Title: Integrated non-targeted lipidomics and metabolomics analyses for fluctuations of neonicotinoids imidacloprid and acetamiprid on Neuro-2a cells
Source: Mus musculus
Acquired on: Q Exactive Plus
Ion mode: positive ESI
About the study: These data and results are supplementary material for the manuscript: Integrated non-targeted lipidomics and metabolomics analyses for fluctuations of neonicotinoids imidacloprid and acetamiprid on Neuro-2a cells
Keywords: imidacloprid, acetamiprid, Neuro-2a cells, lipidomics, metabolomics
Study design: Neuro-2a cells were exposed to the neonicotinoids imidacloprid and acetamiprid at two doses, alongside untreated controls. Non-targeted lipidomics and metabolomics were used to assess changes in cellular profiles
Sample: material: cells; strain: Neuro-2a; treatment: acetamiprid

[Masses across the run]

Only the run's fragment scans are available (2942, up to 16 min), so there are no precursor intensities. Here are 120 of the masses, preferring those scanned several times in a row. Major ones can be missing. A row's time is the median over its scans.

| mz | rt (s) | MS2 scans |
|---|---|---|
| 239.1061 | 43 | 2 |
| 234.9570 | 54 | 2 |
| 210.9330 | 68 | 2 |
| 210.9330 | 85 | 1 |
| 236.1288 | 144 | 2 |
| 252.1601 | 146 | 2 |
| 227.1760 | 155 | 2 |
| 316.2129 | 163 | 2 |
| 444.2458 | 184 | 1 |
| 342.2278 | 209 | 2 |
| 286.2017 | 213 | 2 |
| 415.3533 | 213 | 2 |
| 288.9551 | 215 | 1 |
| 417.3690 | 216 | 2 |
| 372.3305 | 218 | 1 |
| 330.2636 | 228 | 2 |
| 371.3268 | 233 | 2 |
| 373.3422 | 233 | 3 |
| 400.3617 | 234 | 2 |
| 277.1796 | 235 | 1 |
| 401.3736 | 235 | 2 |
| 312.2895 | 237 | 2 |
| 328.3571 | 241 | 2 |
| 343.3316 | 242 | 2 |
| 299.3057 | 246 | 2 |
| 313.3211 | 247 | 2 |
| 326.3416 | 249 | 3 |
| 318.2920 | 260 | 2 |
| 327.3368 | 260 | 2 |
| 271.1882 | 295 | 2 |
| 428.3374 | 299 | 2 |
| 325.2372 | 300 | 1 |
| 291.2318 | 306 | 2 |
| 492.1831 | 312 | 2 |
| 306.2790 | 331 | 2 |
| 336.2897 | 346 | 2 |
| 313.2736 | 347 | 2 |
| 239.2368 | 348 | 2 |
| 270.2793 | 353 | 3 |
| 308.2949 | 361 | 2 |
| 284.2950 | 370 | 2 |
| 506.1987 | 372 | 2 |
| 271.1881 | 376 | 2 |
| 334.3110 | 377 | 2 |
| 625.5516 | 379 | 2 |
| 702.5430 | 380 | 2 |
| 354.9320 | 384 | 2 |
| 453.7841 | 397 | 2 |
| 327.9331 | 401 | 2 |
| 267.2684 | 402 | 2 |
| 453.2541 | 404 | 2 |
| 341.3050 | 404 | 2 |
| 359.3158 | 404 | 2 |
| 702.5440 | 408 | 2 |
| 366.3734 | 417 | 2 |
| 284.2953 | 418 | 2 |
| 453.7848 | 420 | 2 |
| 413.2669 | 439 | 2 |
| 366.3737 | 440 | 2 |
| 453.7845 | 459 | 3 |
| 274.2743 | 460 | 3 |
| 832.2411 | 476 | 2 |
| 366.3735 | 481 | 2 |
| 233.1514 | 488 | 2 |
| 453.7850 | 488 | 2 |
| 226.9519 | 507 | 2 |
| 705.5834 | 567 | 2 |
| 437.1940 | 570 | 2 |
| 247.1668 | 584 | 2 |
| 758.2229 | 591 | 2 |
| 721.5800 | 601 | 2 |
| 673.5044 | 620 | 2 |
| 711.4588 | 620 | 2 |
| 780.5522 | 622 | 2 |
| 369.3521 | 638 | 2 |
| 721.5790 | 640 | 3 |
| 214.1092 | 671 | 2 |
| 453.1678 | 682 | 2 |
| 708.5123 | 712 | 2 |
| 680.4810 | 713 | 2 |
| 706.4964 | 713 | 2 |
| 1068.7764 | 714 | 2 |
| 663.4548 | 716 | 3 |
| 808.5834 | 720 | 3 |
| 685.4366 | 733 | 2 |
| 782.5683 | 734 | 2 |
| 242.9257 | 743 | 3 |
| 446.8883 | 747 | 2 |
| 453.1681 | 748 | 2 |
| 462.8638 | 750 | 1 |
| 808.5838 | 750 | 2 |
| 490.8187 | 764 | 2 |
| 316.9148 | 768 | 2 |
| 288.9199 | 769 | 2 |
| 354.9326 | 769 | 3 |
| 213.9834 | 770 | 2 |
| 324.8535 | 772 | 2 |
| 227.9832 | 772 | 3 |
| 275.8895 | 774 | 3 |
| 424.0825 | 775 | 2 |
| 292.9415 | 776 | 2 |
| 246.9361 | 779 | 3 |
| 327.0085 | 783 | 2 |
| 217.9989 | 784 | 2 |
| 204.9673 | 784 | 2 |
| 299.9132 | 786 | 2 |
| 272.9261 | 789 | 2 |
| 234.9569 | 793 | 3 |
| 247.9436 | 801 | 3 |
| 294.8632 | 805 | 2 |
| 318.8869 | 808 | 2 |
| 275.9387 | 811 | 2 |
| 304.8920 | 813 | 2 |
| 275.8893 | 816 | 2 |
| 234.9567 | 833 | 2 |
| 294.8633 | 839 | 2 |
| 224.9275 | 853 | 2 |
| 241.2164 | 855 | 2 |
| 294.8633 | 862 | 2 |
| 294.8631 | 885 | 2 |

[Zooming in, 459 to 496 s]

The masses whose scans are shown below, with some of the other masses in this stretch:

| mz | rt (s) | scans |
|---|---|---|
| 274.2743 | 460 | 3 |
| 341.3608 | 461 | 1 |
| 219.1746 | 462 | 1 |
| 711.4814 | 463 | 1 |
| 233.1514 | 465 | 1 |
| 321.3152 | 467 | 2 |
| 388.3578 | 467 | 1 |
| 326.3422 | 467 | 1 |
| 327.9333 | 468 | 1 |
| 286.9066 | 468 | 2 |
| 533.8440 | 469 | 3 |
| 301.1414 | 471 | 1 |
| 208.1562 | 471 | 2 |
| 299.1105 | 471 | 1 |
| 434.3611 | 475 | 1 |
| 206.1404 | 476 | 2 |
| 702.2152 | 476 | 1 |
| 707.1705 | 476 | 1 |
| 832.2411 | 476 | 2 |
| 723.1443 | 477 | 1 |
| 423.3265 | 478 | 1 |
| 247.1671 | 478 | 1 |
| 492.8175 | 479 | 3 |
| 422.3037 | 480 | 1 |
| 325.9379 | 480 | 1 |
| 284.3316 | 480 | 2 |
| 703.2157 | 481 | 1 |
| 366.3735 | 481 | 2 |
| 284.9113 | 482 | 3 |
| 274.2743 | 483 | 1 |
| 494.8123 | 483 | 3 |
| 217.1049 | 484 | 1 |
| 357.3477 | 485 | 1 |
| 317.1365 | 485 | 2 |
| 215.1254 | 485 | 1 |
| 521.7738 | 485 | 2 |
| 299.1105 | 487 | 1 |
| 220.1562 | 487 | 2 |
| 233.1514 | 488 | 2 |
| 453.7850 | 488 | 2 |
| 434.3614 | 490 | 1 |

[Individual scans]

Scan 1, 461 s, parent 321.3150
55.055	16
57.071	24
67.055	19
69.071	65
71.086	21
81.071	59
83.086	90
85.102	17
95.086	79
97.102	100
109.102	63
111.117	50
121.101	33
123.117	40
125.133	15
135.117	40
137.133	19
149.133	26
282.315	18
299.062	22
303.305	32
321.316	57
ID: Likely formula C22H42O2 ([M+H-H2O]+, ion C22H41O+). (p = 0.84). Class: Fatty Acyls.
Assigned peaks:
- m/z 321.316 precursor
- m/z 303.305 C22H39+ (H2O lost)
- m/z 149.133 C11H17+
- m/z 137.133 C10H17+
- m/z 135.117 C10H15+
- m/z 125.133 C9H17+
- m/z 123.117 C9H15+
- m/z 121.101 C9H13+
- m/z 111.117 C8H15+
- m/z 109.102 C8H13+
- m/z 97.102 C7H13+
- m/z 95.086 C7H11+
- m/z 85.102 C6H13+
- m/z 83.086 C6H11+
- m/z 81.071 C6H9+
- m/z 71.086 C5H11+
- m/z 69.071 C5H9+
- m/z 67.055 C5H7+
- m/z 57.071 C4H9+
- m/z 55.055 C4H7+

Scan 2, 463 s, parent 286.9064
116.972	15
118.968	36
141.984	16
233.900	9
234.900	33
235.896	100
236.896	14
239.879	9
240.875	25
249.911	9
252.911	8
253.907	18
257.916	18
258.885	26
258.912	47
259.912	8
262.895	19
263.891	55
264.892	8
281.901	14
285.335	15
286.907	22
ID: Reads as inorganic or metal-containing ion. (p = 0.80)

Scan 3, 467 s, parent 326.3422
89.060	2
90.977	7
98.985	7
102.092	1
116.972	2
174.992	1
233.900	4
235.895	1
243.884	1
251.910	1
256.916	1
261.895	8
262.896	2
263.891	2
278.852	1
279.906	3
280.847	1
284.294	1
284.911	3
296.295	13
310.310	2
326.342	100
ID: Low-mass fragments fit 102.092 C5H12NO+, 89.060 C4H9O2+. Often a marker: 89.060 (polyethylene glycol unit); isomers are possible.

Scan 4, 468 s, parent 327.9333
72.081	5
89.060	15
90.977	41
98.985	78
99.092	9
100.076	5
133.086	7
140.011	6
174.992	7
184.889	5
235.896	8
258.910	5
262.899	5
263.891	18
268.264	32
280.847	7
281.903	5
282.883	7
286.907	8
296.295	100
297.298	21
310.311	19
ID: Low-mass fragments fit 100.076 C5H10NO+, 99.092 C5H11N2+, 89.060 C4H9O2+, 72.081 C4H10N+. Often a marker: 89.060 (polyethylene glycol unit); isomers are possible.

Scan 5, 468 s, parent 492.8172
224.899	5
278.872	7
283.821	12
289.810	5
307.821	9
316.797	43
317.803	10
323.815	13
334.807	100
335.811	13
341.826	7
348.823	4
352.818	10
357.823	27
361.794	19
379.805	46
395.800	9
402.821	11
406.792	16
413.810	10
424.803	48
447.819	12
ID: Reads as inorganic or metal-containing ion. (p = 0.80)

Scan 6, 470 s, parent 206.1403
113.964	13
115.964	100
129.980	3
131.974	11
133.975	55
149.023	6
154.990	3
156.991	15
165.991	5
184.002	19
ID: Ion formula probably C10H16N5+. This spectrum alone may not be enough to confirm it. Much of the strong signal is not assigned to this ion.

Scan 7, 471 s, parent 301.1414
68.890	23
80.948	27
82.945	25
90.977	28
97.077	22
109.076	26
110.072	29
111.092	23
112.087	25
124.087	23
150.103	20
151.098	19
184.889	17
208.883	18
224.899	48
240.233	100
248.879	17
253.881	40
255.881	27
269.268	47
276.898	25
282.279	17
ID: Ion formula probably C16H22NaO4+. Possibly formed in the source.

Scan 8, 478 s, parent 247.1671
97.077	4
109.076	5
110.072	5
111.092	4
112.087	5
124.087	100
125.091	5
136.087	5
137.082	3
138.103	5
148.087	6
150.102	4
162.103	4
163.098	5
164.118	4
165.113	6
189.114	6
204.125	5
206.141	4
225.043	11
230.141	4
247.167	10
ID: Ion formula probably C12H19N6+. A better scan would help confirm this. (p = 0.77).
Assigned peaks:
- m/z 247.167 precursor
- m/z 230.141 C12H16N5+ (NH3 lost)
- m/z 204.125 C10H14N5+ (C2H5N lost)
- m/z 189.114 C10H13N4+ (C2H6N2 lost)
- m/z 165.113 C8H13N4+ (C4H6N2 lost)
- m/z 164.118 C9H14N3+ (C3H5N3 lost)
- m/z 163.098 C8H11N4+ (C4H8N2 lost)
- m/z 148.087 C8H10N3+ (C4H9N3 lost)
- m/z 138.103 C7H12N3+
- m/z 136.087 C7H10N3+
- m/z 124.087 C6H10N3+
- m/z 112.087 C5H10N3+
- m/z 111.092 C6H11N2+
- m/z 110.072 C5H8N3+
- m/z 109.076 C6H9N2+

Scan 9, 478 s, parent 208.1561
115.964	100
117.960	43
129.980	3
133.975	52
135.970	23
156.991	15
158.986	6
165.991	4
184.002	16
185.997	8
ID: Ion formula probably C10H18N5+. This spectrum alone may not be enough to confirm it. Much of the strong signal is not assigned to this ion.

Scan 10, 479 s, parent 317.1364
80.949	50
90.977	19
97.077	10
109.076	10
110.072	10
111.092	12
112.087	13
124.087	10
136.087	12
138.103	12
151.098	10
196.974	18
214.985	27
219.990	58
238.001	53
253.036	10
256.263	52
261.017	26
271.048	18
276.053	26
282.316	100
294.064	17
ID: Low-mass fragments fit 138.103 C7H12N3+, 136.087 C7H10N3+, 124.087 C6H10N3+, 112.087 C5H10N3+, 111.092 C6H11N2+, 110.072 C5H8N3+, 109.076 C6H9N2+, 97.077 C5H9N2+.

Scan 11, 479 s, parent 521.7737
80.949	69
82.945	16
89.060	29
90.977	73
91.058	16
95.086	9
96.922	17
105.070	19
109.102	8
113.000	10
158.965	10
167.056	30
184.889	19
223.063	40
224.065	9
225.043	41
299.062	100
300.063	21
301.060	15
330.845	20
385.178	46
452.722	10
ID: Low-mass fragments fit 109.102 C8H13+, 105.070 C8H9+, 95.086 C7H11+, 89.060 C4H9O2+. Often a marker: 89.060 (polyethylene glycol unit); isomers are possible.

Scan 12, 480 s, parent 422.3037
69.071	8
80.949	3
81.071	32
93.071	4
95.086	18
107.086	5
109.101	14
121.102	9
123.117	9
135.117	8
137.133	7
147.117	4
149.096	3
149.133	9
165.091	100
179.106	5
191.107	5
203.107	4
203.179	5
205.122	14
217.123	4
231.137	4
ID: Ranked ion formulas (unconfirmed): C28H40NO2+ 0.20. Low-mass fragments fit 149.133 C11H17+, 137.133 C10H17+, 135.117 C10H15+, 123.117 C9H15+, 121.102 C9H13+, 109.101 C8H13+, 107.086 C8H11+, 95.086 C7H11+, 81.071 C6H9+, 69.071 C5H9+.

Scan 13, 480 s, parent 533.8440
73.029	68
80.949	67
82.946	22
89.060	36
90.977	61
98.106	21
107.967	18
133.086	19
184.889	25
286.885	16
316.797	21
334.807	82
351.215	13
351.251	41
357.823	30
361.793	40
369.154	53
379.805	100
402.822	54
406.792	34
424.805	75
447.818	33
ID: Reads as inorganic or metal-containing ion. (p = 0.80)

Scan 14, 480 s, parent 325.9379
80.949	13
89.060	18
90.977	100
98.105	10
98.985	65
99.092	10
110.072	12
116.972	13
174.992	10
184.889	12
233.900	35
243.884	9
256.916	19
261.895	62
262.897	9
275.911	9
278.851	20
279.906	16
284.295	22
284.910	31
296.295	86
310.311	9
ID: Reads as inorganic or metal-containing ion. (p = 0.80)

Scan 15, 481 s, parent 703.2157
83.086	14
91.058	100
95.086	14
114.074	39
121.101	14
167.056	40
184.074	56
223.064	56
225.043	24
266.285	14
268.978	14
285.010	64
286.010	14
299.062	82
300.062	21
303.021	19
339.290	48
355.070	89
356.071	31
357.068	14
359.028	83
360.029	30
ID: Reads as siloxane background ion. (p = 0.95)

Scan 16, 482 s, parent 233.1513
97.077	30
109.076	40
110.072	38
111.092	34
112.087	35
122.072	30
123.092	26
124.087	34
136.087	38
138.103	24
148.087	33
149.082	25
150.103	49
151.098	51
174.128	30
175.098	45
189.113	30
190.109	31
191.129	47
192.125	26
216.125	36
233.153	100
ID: Ion formula probably C11H17N6+. This spectrum alone may not be enough to confirm it. (p = 0.78).
Assigned peaks:
- m/z 233.153 precursor
- m/z 216.125 C11H14N5+ (NH3 lost)
- m/z 192.125 C9H14N5+ (C2H3N lost)
- m/z 191.129 C10H15N4+ (CH2N2 lost)
- m/z 190.109 C9H12N5+ (C2H5N lost)
- m/z 189.113 C10H13N4+ (CH4N2 lost)
- m/z 175.098 C9H11N4+ (C2H6N2 lost)
- m/z 151.098 C7H11N4+ (C4H6N2 lost)
- m/z 150.103 C8H12N3+ (C3H5N3 lost)
- m/z 149.082 C7H9N4+ (C4H8N2 lost)
- m/z 148.087 C8H10N3+ (C3H7N3 lost)
- m/z 138.103 C7H12N3+ (C4H5N3 lost)
- m/z 136.087 C7H10N3+ (C4H7N3 lost)
- m/z 124.087 C6H10N3+
- m/z 123.092 C7H11N2+
- m/z 122.072 C6H8N3+
- m/z 112.087 C5H10N3+
- m/z 111.092 C6H11N2+
- m/z 110.072 C5H8N3+
- m/z 109.076 C6H9N2+
- m/z 97.077 C5H9N2+

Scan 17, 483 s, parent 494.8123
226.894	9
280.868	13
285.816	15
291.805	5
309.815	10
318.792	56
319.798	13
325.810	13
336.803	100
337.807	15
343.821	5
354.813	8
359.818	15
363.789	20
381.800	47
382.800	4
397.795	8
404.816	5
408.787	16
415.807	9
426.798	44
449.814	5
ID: Reads as inorganic or metal-containing ion. (p = 0.80)

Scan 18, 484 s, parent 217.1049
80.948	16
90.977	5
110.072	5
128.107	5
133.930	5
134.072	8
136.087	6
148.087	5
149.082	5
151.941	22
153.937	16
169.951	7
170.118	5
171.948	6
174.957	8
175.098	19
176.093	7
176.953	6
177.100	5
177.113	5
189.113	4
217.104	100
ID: Low-mass fragments fit 148.087 C8H10N3+, 136.087 C7H10N3+, 134.072 C7H8N3+, 110.072 C5H8N3+. Often a marker: 110.072 (histidine immonium); isomers are possible.

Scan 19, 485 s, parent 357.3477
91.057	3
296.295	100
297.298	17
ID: Ion formula probably C21H45N2O2+. (p = 0.65).
Assigned peaks:
- m/z 296.295 C19H38NO+ (C2H7NO lost)
Ranked candidates for C21H44N2O2 [M+H]+:
- 3-(hexadecanoylamino)-N,N-dimethylpropan-1-amine oxide, CCCCCCCCCCCCCCCC(=O)NCCC[N+](C)(C)[O-]: 0.43
- something else: 0.57

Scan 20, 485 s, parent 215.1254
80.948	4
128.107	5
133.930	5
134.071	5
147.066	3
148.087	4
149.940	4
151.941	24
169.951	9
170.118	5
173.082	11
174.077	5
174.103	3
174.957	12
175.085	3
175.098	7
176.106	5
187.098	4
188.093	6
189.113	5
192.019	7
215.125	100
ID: Low-mass fragments fit 134.071 C7H8N3+.

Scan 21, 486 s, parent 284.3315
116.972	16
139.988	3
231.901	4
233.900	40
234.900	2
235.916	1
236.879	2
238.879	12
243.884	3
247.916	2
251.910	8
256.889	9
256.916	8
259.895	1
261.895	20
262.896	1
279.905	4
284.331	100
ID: Reads as inorganic or metal-containing ion. (p = 0.80)

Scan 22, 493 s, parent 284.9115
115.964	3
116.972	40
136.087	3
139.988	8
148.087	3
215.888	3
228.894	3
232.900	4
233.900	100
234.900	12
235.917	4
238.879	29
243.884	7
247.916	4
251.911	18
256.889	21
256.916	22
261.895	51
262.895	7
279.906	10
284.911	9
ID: Reads as inorganic or metal-containing ion. (p = 0.80)

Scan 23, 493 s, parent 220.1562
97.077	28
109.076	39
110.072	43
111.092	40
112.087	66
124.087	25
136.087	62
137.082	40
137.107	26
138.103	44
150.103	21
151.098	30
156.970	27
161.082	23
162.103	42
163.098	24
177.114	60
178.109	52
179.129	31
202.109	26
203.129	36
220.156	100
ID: Ion formula probably C11H18N5+. (p = 0.52).
Assigned peaks:
- m/z 220.156 precursor
- m/z 179.129 C9H15N4+ (C2H3N lost)
- m/z 178.109 C8H12N5+ (C3H6 lost)
- m/z 163.098 C8H11N4+ (C3H7N lost)
- m/z 162.103 C9H12N3+ (C2H6N2 lost)
- m/z 161.082 C8H9N4+ (C3H9N lost)
- m/z 151.098 C7H11N4+ (C4H7N lost)
- m/z 150.103 C8H12N3+ (C3H6N2 lost)
- m/z 138.103 C7H12N3+ (C4H6N2 lost)
- m/z 137.107 C8H13N2+ (C3H5N3 lost)
- m/z 137.082 C6H9N4+ (C5H9N lost)
- m/z 136.087 C7H10N3+ (C4H8N2 lost)
- m/z 124.087 C6H10N3+ (C5H8N2 lost)
- m/z 112.087 C5H10N3+
- m/z 111.092 C6H11N2+
- m/z 110.072 C5H8N3+
- m/z 109.076 C6H9N2+
- m/z 97.077 C5H9N2+

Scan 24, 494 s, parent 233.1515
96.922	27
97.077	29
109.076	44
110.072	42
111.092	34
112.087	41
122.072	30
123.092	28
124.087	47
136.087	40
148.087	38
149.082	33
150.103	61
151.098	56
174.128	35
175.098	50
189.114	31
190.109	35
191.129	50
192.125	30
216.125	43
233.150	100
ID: Ranked ion formulas (unconfirmed): C11H17N6+ 0.48. Losses from the precursor: NH3 to 216.125. Low-mass fragments fit 174.128 C12H16N+, 150.103 C8H12N3+, 148.087 C8H10N3+, 136.087 C7H10N3+, 124.087 C6H10N3+, 122.072 C6H8N3+, 112.087 C5H10N3+, 111.092 C6H11N2+, 110.072 C5H8N3+, 97.077 C5H9N2+. Often a marker: 110.072 (histidine immonium); isomers are possible.

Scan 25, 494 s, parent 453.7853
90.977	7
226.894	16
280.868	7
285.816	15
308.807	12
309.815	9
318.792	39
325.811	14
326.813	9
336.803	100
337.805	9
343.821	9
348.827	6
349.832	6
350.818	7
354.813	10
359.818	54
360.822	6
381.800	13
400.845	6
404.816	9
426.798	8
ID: Reads as inorganic or metal-containing ion. (p = 0.80)

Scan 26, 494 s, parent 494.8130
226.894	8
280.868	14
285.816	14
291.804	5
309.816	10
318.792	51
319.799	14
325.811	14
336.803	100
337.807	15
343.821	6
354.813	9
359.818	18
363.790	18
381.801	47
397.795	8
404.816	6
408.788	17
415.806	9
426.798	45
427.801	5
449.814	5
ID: Reads as inorganic or metal-containing ion. (p = 0.80)

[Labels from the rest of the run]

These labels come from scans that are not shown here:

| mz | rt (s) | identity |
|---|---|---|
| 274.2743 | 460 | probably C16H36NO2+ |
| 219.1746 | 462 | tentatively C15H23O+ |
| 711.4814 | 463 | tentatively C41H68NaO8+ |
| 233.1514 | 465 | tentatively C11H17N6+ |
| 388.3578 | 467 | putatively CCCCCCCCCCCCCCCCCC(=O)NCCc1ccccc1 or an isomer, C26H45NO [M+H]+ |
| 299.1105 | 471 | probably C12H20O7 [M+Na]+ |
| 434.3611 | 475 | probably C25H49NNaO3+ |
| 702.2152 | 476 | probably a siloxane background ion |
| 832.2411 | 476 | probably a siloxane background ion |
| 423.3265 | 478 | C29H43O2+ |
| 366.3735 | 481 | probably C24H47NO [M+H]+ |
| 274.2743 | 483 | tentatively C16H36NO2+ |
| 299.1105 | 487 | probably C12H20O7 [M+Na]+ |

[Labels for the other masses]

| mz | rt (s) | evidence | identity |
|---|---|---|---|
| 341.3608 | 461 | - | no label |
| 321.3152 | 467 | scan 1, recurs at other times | probably C22H42O2 [M+H-H2O]+ (perhaps background, or a peak's tail) |
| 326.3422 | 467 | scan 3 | no label |
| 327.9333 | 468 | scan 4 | no label |
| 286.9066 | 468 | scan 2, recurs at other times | probably an inorganic or metal-containing ion (perhaps background, or a peak's tail) |
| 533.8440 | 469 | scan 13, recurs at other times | probably an inorganic or metal-containing ion (perhaps background, or a peak's tail) |
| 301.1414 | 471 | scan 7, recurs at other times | tentatively C16H22NaO4+ (perhaps background, or a peak's tail) |
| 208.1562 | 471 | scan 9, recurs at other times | tentatively C10H18N5+ (the spectrum may be mixed) (perhaps background, or a peak's tail) |
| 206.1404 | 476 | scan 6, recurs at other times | tentatively C10H16N5+ (the spectrum may be mixed) (perhaps background, or a peak's tail) |
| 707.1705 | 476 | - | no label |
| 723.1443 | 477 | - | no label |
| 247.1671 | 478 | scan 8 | tentatively C12H19N6+ |
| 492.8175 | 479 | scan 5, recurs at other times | probably an inorganic or metal-containing ion (perhaps background, or a peak's tail) |
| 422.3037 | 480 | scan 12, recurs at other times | no label (perhaps background, or a peak's tail) |
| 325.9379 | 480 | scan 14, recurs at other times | probably an inorganic or metal-containing ion (perhaps background, or a peak's tail) |
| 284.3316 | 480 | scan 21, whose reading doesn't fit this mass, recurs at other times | no label (perhaps background, or a peak's tail) |
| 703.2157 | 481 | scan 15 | probably a siloxane background ion |
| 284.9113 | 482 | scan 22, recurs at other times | probably an inorganic or metal-containing ion (perhaps background, or a peak's tail) |
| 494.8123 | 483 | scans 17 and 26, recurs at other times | probably an inorganic or metal-containing ion (perhaps background, or a peak's tail) |
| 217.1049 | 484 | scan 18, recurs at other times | no label (perhaps background, or a peak's tail) |
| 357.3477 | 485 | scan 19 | tentatively C21H45N2O2+ |
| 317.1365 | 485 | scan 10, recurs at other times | no label (perhaps background, or a peak's tail) |
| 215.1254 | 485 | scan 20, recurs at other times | no label (perhaps background, or a peak's tail) |
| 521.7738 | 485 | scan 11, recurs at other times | no label (perhaps background, or a peak's tail) |
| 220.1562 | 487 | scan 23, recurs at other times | tentatively C11H18N5+ (perhaps background, or a peak's tail) |
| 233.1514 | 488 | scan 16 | tentatively C11H17N6+ |
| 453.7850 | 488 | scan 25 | probably an inorganic or metal-containing ion |
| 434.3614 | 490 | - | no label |